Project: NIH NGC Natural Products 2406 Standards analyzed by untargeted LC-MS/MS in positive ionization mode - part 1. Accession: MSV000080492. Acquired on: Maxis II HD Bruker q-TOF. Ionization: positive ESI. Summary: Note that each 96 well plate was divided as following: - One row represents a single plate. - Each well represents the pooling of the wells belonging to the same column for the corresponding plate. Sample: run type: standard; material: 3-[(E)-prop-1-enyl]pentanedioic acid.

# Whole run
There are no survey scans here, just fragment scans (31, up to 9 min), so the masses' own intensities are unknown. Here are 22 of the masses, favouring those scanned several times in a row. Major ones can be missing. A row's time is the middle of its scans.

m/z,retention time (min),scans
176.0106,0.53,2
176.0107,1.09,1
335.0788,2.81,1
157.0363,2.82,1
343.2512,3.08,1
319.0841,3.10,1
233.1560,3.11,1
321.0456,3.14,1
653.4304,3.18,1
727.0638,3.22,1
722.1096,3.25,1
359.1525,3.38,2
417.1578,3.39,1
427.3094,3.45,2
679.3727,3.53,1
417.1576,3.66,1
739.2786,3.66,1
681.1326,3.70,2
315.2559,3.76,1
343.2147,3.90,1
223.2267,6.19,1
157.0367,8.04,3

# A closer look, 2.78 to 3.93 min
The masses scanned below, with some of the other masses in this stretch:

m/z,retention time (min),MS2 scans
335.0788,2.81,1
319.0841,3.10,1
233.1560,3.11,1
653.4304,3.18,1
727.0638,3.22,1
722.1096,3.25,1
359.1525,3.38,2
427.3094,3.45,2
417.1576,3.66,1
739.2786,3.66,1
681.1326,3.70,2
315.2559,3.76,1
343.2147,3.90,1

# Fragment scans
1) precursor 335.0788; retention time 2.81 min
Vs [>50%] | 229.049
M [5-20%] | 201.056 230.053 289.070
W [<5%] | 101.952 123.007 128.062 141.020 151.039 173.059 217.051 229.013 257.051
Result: Ion formula probably C16H15O8+.
Assigned peaks:
- 201.056 C12H9O3+ (C4H6O5 lost)
- 229.049 C13H9O4+ (C3H6O4 lost)
- 289.070 C15H13O6+ (CH2O2 lost)

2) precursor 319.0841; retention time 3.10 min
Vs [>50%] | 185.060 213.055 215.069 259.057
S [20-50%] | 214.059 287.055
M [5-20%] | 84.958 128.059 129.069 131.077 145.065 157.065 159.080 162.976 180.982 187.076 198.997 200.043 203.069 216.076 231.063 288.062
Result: Ion C16H15O7+, likely [M+H]+ of C16H14O7; structure open.
Assigned peaks:
- 129.069 C10H9+ (C6H6O7 lost)
- 145.065 C10H9O+ (C6H6O6 lost)
- 157.065 C11H9O+ (C5H6O6 lost)
- 159.080 C11H11O+ (C5H4O6 lost)
- 185.060 C12H9O2+ (C4H6O5 lost)
- 187.076 C12H11O2+ (C4H4O5 lost)
- 203.069 C12H11O3+ (C4H4O4 lost)
- 213.055 C13H9O3+ (C3H6O4 lost)
- 215.069 C13H11O3+ (C3H4O4 lost)
- 231.063 C13H11O4+ (C3H4O3 lost)
- 287.055 C15H11O6+ (CH4O lost)

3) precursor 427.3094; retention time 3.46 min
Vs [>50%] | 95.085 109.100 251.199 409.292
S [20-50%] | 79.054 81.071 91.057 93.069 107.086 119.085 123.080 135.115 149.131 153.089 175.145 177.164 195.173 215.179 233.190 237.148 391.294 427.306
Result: Ion formula probably C24H43O6+.
Assigned peaks:
- 79.054 C6H7+
- 81.071 C6H9+
- 93.069 C7H9+
- 95.085 C7H11+
- 107.086 C8H11+
- 109.100 C8H13+
- 119.085 C9H11+
- 123.080 C8H11O+
- 149.131 C11H17+
- 153.089 C9H13O2+
- 177.164 C13H21+
- 195.173 C13H23O+
- 215.179 C16H23+
- 233.190 C16H25O+ (C8H18O5 lost)
- 237.148 C14H21O3+ (C10H22O3 lost)
- 251.199 C16H27O2+ (C8H16O4 lost)
- 409.292 C24H41O5+ (H2O lost)
- 427.306 C24H43O6+ (precursor)

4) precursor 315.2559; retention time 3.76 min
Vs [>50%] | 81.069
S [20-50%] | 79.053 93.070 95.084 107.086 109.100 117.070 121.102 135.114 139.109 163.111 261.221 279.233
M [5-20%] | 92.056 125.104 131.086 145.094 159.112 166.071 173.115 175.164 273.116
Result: Ion formula probably C18H35O4+.
Assigned peaks:
- 79.053 C6H7+
- 81.069 C6H9+
- 93.070 C7H9+
- 95.084 C7H11+
- 107.086 C8H11+
- 109.100 C8H13+
- 117.070 C9H9+
- 121.102 C9H13+
- 131.086 C10H11+
- 163.111 C11H15O+
- 173.115 C9H17O3+ (C9H18O lost)
- 261.221 C18H29O+ (3 H2O lost)
- 279.233 C18H31O2+ (2 H2O lost)

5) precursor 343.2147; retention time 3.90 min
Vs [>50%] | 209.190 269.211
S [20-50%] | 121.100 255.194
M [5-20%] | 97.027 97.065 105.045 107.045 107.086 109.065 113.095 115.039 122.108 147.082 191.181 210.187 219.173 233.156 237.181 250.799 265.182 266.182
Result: Ion C18H31O6+, likely [M+H]+ of C18H30O6; structure open.
Ranked candidates for C18H30O6 [M+H]+:
- 2-(1-carboxydodecyl)-5-oxooxolane-2-carboxylic acid, CCCCCCCCCCCC(C(=O)O)C1(C(=O)O)CCC(=O)O1: 0.38
- 2-(2-methoxycarbonyl-5-oxooxolan-2-yl)dodecanoic acid, CCCCCCCCCCC(C(=O)O)C1(C(=O)OC)CCC(=O)O1: 0.08
- other: 0.54
Assigned peaks:
- 97.027 C5H5O2+
- 97.065 C6H9O+
- 107.086 C8H11+
- 109.065 C7H9O+
- 113.095 C7H13O+
- 115.039 C5H7O3+
- 121.100 C9H13+
- 147.082 C10H11O+
- 191.181 C14H23+ (C4H8O6 lost)
- 209.190 C14H25O+ (C4H6O5 lost)
- 219.173 C15H23O+ (C3H8O5 lost)
- 233.156 C15H21O2+
- 255.194 C15H27O3+ (C3H4O3 lost)
- 265.182 C16H25O3+ (C2H6O3 lost)
- 269.211 C16H29O3+ (C2H2O3 lost)

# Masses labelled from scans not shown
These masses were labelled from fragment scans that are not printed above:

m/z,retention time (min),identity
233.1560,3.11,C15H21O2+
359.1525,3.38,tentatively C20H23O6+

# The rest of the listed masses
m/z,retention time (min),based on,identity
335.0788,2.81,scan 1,tentatively C16H15O8+
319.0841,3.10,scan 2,probably C16H14O7 [M+H]+
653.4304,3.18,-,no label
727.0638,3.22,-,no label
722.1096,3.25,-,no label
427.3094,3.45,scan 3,tentatively C24H43O6+
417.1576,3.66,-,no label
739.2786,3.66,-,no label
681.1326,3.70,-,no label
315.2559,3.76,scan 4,tentatively C18H35O4+
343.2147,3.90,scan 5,probably C18H30O6 [M+H]+